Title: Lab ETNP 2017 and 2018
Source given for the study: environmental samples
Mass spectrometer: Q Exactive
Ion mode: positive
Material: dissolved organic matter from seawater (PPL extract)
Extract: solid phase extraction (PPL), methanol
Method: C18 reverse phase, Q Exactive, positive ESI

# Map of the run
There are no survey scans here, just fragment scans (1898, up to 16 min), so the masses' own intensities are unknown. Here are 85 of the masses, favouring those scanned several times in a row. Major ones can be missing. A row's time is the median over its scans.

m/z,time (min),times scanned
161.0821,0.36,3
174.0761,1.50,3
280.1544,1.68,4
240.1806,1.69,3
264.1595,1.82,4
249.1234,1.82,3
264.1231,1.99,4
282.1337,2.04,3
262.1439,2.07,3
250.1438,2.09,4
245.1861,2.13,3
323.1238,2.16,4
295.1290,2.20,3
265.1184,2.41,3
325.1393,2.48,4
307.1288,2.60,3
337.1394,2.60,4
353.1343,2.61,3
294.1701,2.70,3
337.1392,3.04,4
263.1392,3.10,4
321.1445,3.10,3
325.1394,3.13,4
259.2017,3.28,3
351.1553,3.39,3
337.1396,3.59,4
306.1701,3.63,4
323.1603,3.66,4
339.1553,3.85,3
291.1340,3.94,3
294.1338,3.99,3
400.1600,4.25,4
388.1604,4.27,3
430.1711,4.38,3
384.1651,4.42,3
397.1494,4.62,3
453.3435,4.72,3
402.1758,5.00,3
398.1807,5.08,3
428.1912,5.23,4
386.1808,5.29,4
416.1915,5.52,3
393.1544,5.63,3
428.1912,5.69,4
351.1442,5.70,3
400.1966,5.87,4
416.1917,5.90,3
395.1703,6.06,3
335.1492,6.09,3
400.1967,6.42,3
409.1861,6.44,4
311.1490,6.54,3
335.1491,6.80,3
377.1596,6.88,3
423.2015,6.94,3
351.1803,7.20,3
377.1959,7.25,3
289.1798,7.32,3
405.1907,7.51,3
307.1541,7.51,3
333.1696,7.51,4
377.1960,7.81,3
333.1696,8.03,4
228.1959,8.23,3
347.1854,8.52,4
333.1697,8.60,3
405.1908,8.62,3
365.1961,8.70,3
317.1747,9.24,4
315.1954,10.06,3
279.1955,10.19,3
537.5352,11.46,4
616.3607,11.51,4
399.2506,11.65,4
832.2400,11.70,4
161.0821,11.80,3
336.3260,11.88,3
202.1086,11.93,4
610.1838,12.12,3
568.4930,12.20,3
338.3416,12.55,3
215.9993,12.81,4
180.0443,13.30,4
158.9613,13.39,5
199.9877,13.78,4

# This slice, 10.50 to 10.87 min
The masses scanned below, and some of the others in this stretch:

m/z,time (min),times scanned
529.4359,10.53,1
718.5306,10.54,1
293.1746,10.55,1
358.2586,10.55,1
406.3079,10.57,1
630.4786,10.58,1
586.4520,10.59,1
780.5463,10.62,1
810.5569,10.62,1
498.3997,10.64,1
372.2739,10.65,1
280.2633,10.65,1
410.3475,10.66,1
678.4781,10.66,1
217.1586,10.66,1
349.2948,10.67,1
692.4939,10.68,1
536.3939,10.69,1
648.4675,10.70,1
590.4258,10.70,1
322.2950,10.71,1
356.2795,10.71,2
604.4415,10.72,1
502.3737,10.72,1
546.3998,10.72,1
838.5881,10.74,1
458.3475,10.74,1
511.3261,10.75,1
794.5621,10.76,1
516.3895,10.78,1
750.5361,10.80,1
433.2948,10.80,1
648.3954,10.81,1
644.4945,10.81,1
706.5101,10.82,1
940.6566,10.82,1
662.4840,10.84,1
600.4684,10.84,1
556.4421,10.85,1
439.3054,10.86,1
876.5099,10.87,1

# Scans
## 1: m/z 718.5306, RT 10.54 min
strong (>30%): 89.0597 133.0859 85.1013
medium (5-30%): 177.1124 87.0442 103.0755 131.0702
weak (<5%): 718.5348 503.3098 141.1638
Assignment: [M+NH4]+ of C35H72O13; a weak lead is CCCCCCCCCCCOCCOCCOCCOCCOCCOCCOCCOCCOCCOCCOCCOCCO or something close to it.
Assigned peaks:
  85.1013 = C6H13+
  87.0442 = C4H7O2+
  89.0597 = C4H9O2+
  103.0755 = C5H11O2+
  131.0702 = C6H11O3+
  133.0859 = C6H13O3+
  141.1638 = C10H21+
  177.1124 = C8H17O4+
  718.5348 = C35H76NO13+ precursor

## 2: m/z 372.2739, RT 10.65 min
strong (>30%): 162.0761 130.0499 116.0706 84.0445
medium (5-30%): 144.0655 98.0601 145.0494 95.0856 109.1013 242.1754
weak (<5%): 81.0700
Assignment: [M+H]+, C20H37NO5, O=C(O)CCCC(NC(=O)CCCCCCCCCCCCC)C(=O)O, aminoadipic-acid-C14:0 [level 2] Chain, branch and double-bond positions are not determined.
Assigned peaks:
  81.0700 = C6H9+
  84.0445 = C4H6NO+
  95.0856 = C7H11+
  98.0601 = C5H8NO+
  109.1013 = C8H13+
  116.0706 = C5H10NO2+
  130.0499 = C5H8NO3+
  144.0655 = C6H10NO3+
  145.0494 = C6H9O4+
  162.0761 = C6H12NO4+

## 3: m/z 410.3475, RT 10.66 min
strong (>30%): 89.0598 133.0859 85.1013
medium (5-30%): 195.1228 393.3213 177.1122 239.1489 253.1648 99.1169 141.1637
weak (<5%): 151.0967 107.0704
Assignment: Likely formula C21H44O6 ([M+NH4]+, ion C21H48NO6+).
Assigned peaks:
  85.1013 = C6H13+
  99.1169 = C7H15+
  107.0704 = C4H11O3+
  141.1637 = C10H21+
  151.0967 = C6H15O4+
  195.1228 = C8H19O5+
  239.1489 = C10H23O6+ loss of C11H25N
  253.1648 = C11H25O6+ loss of C10H23N
  393.3213 = C21H45O6+ loss of NH3
Chance of each structure for C21H44O6 [M+NH4]+:
  2-[2-[2-[2-(2-undecoxyethoxy)ethoxy]ethoxy]ethoxy]ethanol, CCCCCCCCCCCOCCOCCOCCOCCOCCO: 11%
  CCCCCCCCCCOCC(C)OCCOCCOCCOCCO (in silico): 6%
  CCCCCCCCCCOCCCOCCOCCOCCOCCO (in silico): 5%
  none of these: 78%

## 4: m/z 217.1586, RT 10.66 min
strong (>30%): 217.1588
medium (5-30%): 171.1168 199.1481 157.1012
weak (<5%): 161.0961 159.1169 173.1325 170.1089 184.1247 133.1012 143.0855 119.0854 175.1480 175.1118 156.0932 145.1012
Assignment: The ion is C15H21O+.
Assigned peaks:
  119.0854 = C9H11+ loss of C6H10O
  133.1012 = C10H13+ loss of C5H8O
  143.0855 = C11H11+ loss of C4H10O
  145.1012 = C11H13+ loss of C4H8O
  157.1012 = C12H13+ loss of C3H8O
  159.1169 = C12H15+ loss of C3H6O
  161.0961 = C11H13O+ loss of C4H8
  170.1089 = C13H14+•
  171.1168 = C13H15+ loss of C2H6O
  173.1325 = C13H17+ loss of C2H4O
  175.1118 = C12H15O+ loss of C3H6
  175.1480 = C13H19+ loss of C2H2O
  184.1247 = C14H16+•
  199.1481 = C15H19+ loss of H2O
  217.1588 = C15H21O+ precursor

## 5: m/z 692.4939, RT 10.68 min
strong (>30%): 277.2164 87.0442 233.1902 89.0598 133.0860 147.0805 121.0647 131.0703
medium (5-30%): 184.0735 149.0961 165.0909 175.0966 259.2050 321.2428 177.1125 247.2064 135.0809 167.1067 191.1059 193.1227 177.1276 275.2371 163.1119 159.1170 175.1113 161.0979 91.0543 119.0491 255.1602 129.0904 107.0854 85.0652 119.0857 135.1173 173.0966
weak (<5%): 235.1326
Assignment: Likely formula C36H66O11 ([M+NH4]+, ion C36H70NO11+).
Assigned peaks:
  85.0652 = C5H9O+
  87.0442 = C4H7O2+
  89.0598 = C4H9O2+
  91.0543 = C7H7+
  107.0854 = C8H11+
  119.0491 = C8H7O+
  119.0857 = C9H11+
  121.0647 = C8H9O+
  129.0904 = C7H13O2+
  131.0703 = C6H11O3+
  133.0860 = C6H13O3+
  135.0809 = C9H11O+
  135.1173 = C10H15+
  147.0805 = C10H11O+
  149.0961 = C10H13O+
  159.1170 = C12H15+
  163.1119 = C11H15O+
  165.0909 = C10H13O2+
  167.1067 = C10H15O2+
  173.0966 = C12H13O+
  175.0966 = C8H15O4+
  175.1113 = C12H15O+
  177.1125 = C8H17O4+
  177.1276 = C12H17O+
  191.1059 = C12H15O2+
  193.1227 = C12H17O2+
  233.1902 = C16H25O+
  235.1326 = C14H19O3+
  247.2064 = C17H27O+
  259.2050 = C18H27O+
  275.2371 = C19H31O+
  277.2164 = C18H29O2+
  321.2428 = C20H33O3+
Chance of each structure for C36H66O11 [M+NH4]+:
  CCCCCCCCCc1ccc(OCCOCCOCCOCCOCCOCCOCCOCCOCCOCCOC)cc1: 10%
  none of these: 90%

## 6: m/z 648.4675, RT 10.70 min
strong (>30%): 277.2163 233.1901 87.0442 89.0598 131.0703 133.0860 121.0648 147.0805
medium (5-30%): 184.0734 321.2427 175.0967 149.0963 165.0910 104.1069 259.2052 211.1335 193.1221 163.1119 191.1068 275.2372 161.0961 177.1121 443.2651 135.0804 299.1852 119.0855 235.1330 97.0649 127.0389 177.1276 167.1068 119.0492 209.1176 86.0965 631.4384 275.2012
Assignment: Likely formula C34H62O10 ([M+NH4]+, ion C34H66NO10+).
Assigned peaks:
  87.0442 = C4H7O2+
  97.0649 = C6H9O+
  119.0492 = C8H7O+
  119.0855 = C9H11+
  121.0648 = C8H9O+
  127.0389 = C6H7O3+
  131.0703 = C6H11O3+
  135.0804 = C9H11O+
  147.0805 = C10H11O+
  149.0963 = C10H13O+
  161.0961 = C11H13O+
  163.1119 = C11H15O+
  165.0910 = C10H13O2+
  167.1068 = C10H15O2+
  175.0967 = C8H15O4+
  177.1276 = C12H17O+
  191.1068 = C12H15O2+
  193.1221 = C12H17O2+
  209.1176 = C12H17O3+
  211.1335 = C12H19O3+
  233.1901 = C16H25O+
  235.1330 = C14H19O3+
  259.2052 = C18H27O+
  275.2012 = C18H27O2+
  275.2372 = C19H31O+
  277.2163 = C18H29O2+
  299.1852 = C16H27O5+
  321.2427 = C20H33O3+

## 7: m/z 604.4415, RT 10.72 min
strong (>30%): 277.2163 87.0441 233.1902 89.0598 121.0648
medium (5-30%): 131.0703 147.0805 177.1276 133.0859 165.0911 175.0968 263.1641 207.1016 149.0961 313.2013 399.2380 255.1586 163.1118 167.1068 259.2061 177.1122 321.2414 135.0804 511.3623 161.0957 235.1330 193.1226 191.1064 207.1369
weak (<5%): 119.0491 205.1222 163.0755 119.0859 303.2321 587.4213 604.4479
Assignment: Likely formula C32H58O9 ([M+NH4]+, ion C32H62NO9+).
Assigned peaks:
  87.0441 = C4H7O2+
  119.0491 = C8H7O+
  119.0859 = C9H11+
  121.0648 = C8H9O+
  131.0703 = C6H11O3+
  135.0804 = C9H11O+
  147.0805 = C10H11O+
  149.0961 = C10H13O+
  161.0957 = C11H13O+
  163.0755 = C10H11O2+
  163.1118 = C11H15O+
  165.0911 = C10H13O2+
  167.1068 = C10H15O2+
  175.0968 = C8H15O4+
  177.1276 = C12H17O+
  191.1064 = C12H15O2+
  193.1226 = C12H17O2+
  205.1222 = C13H17O2+
  207.1016 = C12H15O3+
  233.1902 = C16H25O+
  235.1330 = C14H19O3+
  255.1586 = C14H23O4+
  259.2061 = C18H27O+
  263.1641 = C16H23O3+
  277.2163 = C18H29O2+
  303.2321 = C20H31O2+
  313.2013 = C17H29O5+
  511.3623 = C29H51O7+
  604.4479 = C32H62NO9+ precursor

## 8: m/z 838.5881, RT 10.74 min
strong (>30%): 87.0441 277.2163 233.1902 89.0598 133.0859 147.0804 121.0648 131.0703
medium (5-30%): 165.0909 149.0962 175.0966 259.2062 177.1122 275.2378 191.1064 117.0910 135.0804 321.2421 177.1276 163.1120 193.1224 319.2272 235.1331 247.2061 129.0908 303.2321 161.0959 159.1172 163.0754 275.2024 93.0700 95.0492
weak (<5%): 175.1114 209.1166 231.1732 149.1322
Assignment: Tentative composition C43H84NO14+.
Assigned peaks:
  87.0441 = C4H7O2+
  89.0598 = C4H9O2+
  93.0700 = C7H9+
  95.0492 = C6H7O+
  117.0910 = C6H13O2+
  121.0648 = C8H9O+
  129.0908 = C7H13O2+
  131.0703 = C6H11O3+
  133.0859 = C6H13O3+
  135.0804 = C9H11O+
  147.0804 = C10H11O+
  149.0962 = C10H13O+
  149.1322 = C11H17+
  159.1172 = C12H15+
  161.0959 = C11H13O+
  163.0754 = C10H11O2+
  163.1120 = C11H15O+
  165.0909 = C10H13O2+
  175.0966 = C8H15O4+
  175.1114 = C12H15O+
  177.1122 = C8H17O4+
  177.1276 = C12H17O+
  191.1064 = C12H15O2+
  193.1224 = C12H17O2+
  209.1166 = C12H17O3+
  233.1902 = C16H25O+
  235.1331 = C14H19O3+
  247.2061 = C17H27O+
  259.2062 = C18H27O+
  275.2378 = C19H31O+
  277.2163 = C18H29O2+
  303.2321 = C20H31O2+
  319.2272 = C20H31O3+
  321.2421 = C20H33O3+

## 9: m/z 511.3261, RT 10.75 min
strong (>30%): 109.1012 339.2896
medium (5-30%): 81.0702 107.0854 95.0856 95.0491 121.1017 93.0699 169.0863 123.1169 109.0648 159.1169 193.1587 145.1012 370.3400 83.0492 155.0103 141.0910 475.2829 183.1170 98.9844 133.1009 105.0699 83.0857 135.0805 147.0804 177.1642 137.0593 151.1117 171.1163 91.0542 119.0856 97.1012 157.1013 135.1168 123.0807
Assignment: Likely formula C28H46O8 ([M+H]+, ion C28H47O8+).
Assigned peaks:
  81.0702 = C6H9+
  83.0492 = C5H7O+
  83.0857 = C6H11+
  91.0542 = C7H7+
  93.0699 = C7H9+
  95.0491 = C6H7O+
  95.0856 = C7H11+
  97.1012 = C7H13+
  105.0699 = C8H9+
  107.0854 = C8H11+
  109.0648 = C7H9O+
  109.1012 = C8H13+
  119.0856 = C9H11+
  121.1017 = C9H13+
  123.0807 = C8H11O+
  123.1169 = C9H15+
  133.1009 = C10H13+
  135.0805 = C9H11O+
  135.1168 = C10H15+
  137.0593 = C8H9O2+
  141.0910 = C8H13O2+
  145.1012 = C11H13+
  147.0804 = C10H11O+
  151.1117 = C10H15O+
  157.1013 = C12H13+
  159.1169 = C12H15+
  169.0863 = C9H13O3+
  171.1163 = C13H15+
  177.1642 = C13H21+
  183.1170 = C14H15+
  193.1587 = C13H21O+
  339.2896 = C21H39O3+ loss of C7H8O5

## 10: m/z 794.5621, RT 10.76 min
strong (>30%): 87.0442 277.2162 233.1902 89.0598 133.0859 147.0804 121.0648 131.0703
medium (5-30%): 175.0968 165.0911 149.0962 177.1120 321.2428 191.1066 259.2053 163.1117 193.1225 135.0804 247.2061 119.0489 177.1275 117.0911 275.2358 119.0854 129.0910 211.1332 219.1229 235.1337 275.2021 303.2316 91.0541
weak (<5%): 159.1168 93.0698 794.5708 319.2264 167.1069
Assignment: Likely formula C41H76O13 ([M+NH4]+, ion C41H80NO13+).
Assigned peaks:
  87.0442 = C4H7O2+
  89.0598 = C4H9O2+
  91.0541 = C7H7+
  93.0698 = C7H9+
  117.0911 = C6H13O2+
  119.0489 = C8H7O+
  119.0854 = C9H11+
  121.0648 = C8H9O+
  129.0910 = C7H13O2+
  131.0703 = C6H11O3+
  133.0859 = C6H13O3+
  135.0804 = C9H11O+
  147.0804 = C10H11O+
  149.0962 = C10H13O+
  159.1168 = C12H15+
  163.1117 = C11H15O+
  165.0911 = C10H13O2+
  167.1069 = C10H15O2+
  175.0968 = C8H15O4+
  177.1120 = C8H17O4+
  177.1275 = C12H17O+
  191.1066 = C12H15O2+
  193.1225 = C12H17O2+
  211.1332 = C12H19O3+
  219.1229 = C10H19O5+
  233.1902 = C16H25O+
  235.1337 = C14H19O3+
  247.2061 = C17H27O+
  259.2053 = C18H27O+
  277.2162 = C18H29O2+
  303.2316 = C20H31O2+
  319.2264 = C20H31O3+
  321.2428 = C20H33O3+
  794.5708 = C41H80NO13+ precursor

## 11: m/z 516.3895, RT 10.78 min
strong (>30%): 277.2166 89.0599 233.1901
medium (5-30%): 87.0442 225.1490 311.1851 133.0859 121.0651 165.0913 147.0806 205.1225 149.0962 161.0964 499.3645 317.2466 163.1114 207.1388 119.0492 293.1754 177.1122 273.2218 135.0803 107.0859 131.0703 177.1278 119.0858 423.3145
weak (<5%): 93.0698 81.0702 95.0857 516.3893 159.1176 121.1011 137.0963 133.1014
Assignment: Tentative composition C28H54NO7+.
Assigned peaks:
  81.0702 = C6H9+
  87.0442 = C4H7O2+
  93.0698 = C7H9+
  95.0857 = C7H11+
  107.0859 = C8H11+
  119.0492 = C8H7O+
  119.0858 = C9H11+
  121.0651 = C8H9O+
  121.1011 = C9H13+
  131.0703 = C6H11O3+
  133.1014 = C10H13+
  135.0803 = C9H11O+
  137.0963 = C9H13O+
  147.0806 = C10H11O+
  149.0962 = C10H13O+
  159.1176 = C12H15+
  161.0964 = C11H13O+
  163.1114 = C11H15O+
  165.0913 = C10H13O2+
  177.1278 = C12H17O+
  205.1225 = C13H17O2+
  207.1388 = C13H19O2+
  225.1490 = C13H21O3+
  233.1901 = C16H25O+
  273.2218 = C19H29O+
  277.2166 = C18H29O2+
  499.3645 = C28H51O7+ loss of NH3
  516.3893 = C28H54NO7+ precursor

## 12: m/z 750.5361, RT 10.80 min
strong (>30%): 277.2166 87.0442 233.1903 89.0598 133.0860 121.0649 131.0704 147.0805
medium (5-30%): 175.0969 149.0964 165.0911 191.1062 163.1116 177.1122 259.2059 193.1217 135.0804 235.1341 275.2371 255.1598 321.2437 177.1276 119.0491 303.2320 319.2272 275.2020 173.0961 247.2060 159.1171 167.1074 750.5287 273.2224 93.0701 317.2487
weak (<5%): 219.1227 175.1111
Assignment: Likely formula C39H72O12 ([M+NH4]+, ion C39H76NO12+).
Assigned peaks:
  87.0442 = C4H7O2+
  89.0598 = C4H9O2+
  93.0701 = C7H9+
  119.0491 = C8H7O+
  121.0649 = C8H9O+
  131.0704 = C6H11O3+
  133.0860 = C6H13O3+
  135.0804 = C9H11O+
  147.0805 = C10H11O+
  149.0964 = C10H13O+
  159.1171 = C12H15+
  163.1116 = C11H15O+
  165.0911 = C10H13O2+
  167.1074 = C10H15O2+
  173.0961 = C12H13O+
  175.0969 = C8H15O4+
  175.1111 = C12H15O+
  177.1122 = C8H17O4+
  177.1276 = C12H17O+
  191.1062 = C12H15O2+
  193.1217 = C12H17O2+
  219.1227 = C10H19O5+
  233.1903 = C16H25O+
  247.2060 = C17H27O+
  255.1598 = C14H23O4+
  259.2059 = C18H27O+
  273.2224 = C19H29O+
  275.2371 = C19H31O+
  277.2166 = C18H29O2+
  303.2320 = C20H31O2+
  317.2487 = C21H33O2+
  319.2272 = C20H31O3+
  750.5287 = C39H76NO12+ precursor

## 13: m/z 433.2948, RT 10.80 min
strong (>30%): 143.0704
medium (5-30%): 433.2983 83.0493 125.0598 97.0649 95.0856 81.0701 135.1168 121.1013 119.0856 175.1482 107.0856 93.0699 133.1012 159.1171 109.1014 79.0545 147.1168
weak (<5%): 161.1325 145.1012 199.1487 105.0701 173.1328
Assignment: The ion is C26H41O5+.
Assigned peaks:
  79.0545 = C6H7+
  81.0701 = C6H9+
  83.0493 = C5H7O+
  93.0699 = C7H9+
  95.0856 = C7H11+
  97.0649 = C6H9O+
  105.0701 = C8H9+
  107.0856 = C8H11+
  109.1014 = C8H13+
  119.0856 = C9H11+
  121.1013 = C9H13+
  125.0598 = C7H9O2+
  133.1012 = C10H13+
  135.1168 = C10H15+
  143.0704 = C7H11O3+
  145.1012 = C11H13+
  147.1168 = C11H15+
  159.1171 = C12H15+
  161.1325 = C12H17+
  173.1328 = C13H17+
  175.1482 = C13H19+
  199.1487 = C15H19+
  433.2983 = C26H41O5+ precursor

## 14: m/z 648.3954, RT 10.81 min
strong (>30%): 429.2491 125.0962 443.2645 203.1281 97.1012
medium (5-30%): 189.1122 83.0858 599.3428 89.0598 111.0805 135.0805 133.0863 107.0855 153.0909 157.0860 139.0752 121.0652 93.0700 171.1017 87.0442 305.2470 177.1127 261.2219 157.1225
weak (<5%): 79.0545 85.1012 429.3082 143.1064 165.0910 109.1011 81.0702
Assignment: Likely formula C32H54O12 ([M+NH4]+, ion C32H58NO12+).
Assigned peaks:
  79.0545 = C6H7+
  81.0702 = C6H9+
  83.0858 = C6H11+
  85.1012 = C6H13+
  87.0442 = C4H7O2+
  89.0598 = C4H9O2+
  93.0700 = C7H9+
  97.1012 = C7H13+
  107.0855 = C8H11+
  109.1011 = C8H13+
  111.0805 = C7H11O+
  121.0652 = C8H9O+
  125.0962 = C8H13O+
  133.0863 = C6H13O3+
  135.0805 = C9H11O+
  139.0752 = C8H11O2+
  143.1064 = C8H15O2+
  153.0909 = C9H13O2+
  157.0860 = C8H13O3+
  157.1225 = C9H17O2+
  165.0910 = C10H13O2+
  171.1017 = C9H15O3+
  177.1127 = C8H17O4+
  189.1122 = C9H17O4+
  203.1281 = C10H19O4+
  261.2219 = C18H29O+
  305.2470 = C20H33O2+
  429.2491 = C22H37O8+
  443.2645 = C23H39O8+
  599.3428 = C31H51O11+

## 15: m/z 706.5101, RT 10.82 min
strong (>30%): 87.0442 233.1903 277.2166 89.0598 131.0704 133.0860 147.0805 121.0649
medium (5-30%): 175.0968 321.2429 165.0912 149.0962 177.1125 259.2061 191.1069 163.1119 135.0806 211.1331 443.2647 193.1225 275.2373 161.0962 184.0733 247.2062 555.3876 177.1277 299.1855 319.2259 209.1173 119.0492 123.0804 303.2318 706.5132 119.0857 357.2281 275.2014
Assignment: Likely formula C37H68O11 ([M+NH4]+, ion C37H72NO11+).
Assigned peaks:
  87.0442 = C4H7O2+
  119.0492 = C8H7O+
  119.0857 = C9H11+
  121.0649 = C8H9O+
  123.0804 = C8H11O+
  131.0704 = C6H11O3+
  135.0806 = C9H11O+
  147.0805 = C10H11O+
  149.0962 = C10H13O+
  161.0962 = C11H13O+
  163.1119 = C11H15O+
  165.0912 = C10H13O2+
  175.0968 = C8H15O4+
  177.1277 = C12H17O+
  191.1069 = C12H15O2+
  193.1225 = C12H17O2+
  209.1173 = C12H17O3+
  211.1331 = C12H19O3+
  233.1903 = C16H25O+
  247.2062 = C17H27O+
  259.2061 = C18H27O+
  275.2014 = C18H27O2+
  275.2373 = C19H31O+
  277.2166 = C18H29O2+
  299.1855 = C16H27O5+
  303.2318 = C20H31O2+
  319.2259 = C20H31O3+
  321.2429 = C20H33O3+
  357.2281 = C19H33O6+
  706.5132 = C37H72NO11+ precursor

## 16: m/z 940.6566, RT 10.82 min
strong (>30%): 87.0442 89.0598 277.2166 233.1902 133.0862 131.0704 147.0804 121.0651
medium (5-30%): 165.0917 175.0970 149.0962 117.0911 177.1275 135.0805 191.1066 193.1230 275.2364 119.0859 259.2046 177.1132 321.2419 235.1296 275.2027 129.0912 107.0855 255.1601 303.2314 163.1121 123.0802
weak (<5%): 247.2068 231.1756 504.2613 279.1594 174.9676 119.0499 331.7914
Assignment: Low-mass fragments fit 163.1121 C11H15O+, 149.0962 C10H13O+, 135.0805 C9H11O+, 133.0862 C6H13O3+, 131.0704 C6H11O3+, 129.0912 C7H13O2+, 123.0802 C8H11O+, 121.0651 C8H9O+, 119.0859 C9H11+, 117.0911 C6H13O2+, 107.0855 C8H11+, 89.0598 C4H9O2+, 87.0442 C4H7O2+. Formula: undetermined. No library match.

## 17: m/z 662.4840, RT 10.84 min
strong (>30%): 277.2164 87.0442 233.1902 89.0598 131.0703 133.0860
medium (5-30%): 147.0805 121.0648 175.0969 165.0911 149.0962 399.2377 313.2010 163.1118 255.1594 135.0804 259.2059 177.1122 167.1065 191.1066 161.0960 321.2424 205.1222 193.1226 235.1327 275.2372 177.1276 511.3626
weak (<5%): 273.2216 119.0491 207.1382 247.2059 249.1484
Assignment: Likely formula C35H64O10 ([M+NH4]+, ion C35H68NO10+).
Assigned peaks:
  87.0442 = C4H7O2+
  119.0491 = C8H7O+
  121.0648 = C8H9O+
  131.0703 = C6H11O3+
  135.0804 = C9H11O+
  147.0805 = C10H11O+
  149.0962 = C10H13O+
  161.0960 = C11H13O+
  163.1118 = C11H15O+
  165.0911 = C10H13O2+
  167.1065 = C10H15O2+
  175.0969 = C8H15O4+
  177.1276 = C12H17O+
  191.1066 = C12H15O2+
  193.1226 = C12H17O2+
  205.1222 = C13H17O2+
  207.1382 = C13H19O2+
  233.1902 = C16H25O+
  235.1327 = C14H19O3+
  247.2059 = C17H27O+
  249.1484 = C15H21O3+
  255.1594 = C14H23O4+
  259.2059 = C18H27O+
  273.2216 = C19H29O+
  275.2372 = C19H31O+
  277.2164 = C18H29O2+
  313.2010 = C17H29O5+
  321.2424 = C20H33O3+

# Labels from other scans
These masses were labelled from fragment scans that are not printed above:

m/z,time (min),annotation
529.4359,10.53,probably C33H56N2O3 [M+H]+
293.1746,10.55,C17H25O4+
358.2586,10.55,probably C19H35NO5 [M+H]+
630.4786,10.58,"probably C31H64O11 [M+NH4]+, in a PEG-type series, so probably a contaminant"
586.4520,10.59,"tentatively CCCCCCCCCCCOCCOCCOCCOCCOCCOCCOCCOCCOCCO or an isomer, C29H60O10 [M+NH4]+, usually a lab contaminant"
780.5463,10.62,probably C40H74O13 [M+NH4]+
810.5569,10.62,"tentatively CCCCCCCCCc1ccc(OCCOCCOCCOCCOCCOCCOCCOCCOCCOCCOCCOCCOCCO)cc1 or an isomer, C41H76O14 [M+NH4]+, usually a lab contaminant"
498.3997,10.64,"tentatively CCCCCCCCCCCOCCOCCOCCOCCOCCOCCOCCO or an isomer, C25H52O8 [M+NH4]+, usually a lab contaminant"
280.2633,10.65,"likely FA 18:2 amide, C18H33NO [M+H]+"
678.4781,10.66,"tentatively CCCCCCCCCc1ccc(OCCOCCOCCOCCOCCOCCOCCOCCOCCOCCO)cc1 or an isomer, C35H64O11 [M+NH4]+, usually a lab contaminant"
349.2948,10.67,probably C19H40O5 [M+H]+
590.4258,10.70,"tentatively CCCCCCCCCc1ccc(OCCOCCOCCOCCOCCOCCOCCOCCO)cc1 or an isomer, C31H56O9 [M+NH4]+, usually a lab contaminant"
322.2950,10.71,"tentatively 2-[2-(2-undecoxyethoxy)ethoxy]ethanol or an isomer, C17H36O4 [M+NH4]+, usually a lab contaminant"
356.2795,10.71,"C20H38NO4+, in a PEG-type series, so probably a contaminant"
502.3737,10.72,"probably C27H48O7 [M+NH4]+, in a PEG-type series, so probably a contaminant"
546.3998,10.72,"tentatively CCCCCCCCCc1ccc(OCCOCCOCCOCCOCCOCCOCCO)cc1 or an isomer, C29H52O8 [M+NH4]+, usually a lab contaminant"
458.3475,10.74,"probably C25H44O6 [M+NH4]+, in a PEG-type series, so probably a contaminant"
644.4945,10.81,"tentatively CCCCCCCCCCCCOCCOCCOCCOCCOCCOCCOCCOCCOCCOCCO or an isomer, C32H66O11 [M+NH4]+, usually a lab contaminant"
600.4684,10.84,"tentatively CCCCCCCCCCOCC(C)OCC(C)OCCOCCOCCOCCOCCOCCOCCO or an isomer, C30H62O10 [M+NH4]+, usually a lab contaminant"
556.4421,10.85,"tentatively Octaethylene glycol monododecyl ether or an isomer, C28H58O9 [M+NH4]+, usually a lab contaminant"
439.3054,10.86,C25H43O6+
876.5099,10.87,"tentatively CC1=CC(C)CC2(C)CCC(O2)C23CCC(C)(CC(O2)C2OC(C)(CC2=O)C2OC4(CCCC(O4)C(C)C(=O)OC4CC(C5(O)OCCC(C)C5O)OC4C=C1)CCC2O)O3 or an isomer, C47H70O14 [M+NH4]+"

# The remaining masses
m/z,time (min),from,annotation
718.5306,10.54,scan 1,"tentatively CCCCCCCCCCCOCCOCCOCCOCCOCCOCCOCCOCCOCCOCCOCCOCCO or an isomer, C35H72O13 [M+NH4]+, usually a lab contaminant"
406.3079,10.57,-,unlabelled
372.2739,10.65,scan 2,"putatively aminoadipic-acid-C14:0 or an isomer, C20H37NO5 [M+H]+"
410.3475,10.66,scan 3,probably C21H44O6 [M+NH4]+
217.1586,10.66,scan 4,C15H21O+
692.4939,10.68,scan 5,probably C36H66O11 [M+NH4]+
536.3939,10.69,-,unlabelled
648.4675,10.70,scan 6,probably C34H62O10 [M+NH4]+
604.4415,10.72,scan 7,probably C32H58O9 [M+NH4]+
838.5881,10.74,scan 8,"tentatively C43H84NO14+, in a PEG-type series, so probably a contaminant"
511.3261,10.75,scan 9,probably C28H46O8 [M+H]+
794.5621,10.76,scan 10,"probably C41H76O13 [M+NH4]+, in a PEG-type series, so probably a contaminant"
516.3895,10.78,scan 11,tentatively C28H54NO7+
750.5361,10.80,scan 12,"probably C39H72O12 [M+NH4]+, in a PEG-type series, so probably a contaminant"
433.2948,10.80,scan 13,C26H41O5+
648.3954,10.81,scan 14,probably C32H54O12 [M+NH4]+
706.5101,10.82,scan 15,"probably C37H68O11 [M+NH4]+, in a PEG-type series, so probably a contaminant"
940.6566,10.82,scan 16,unlabelled
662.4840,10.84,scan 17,"probably C35H64O10 [M+NH4]+, in a PEG-type series, so probably a contaminant"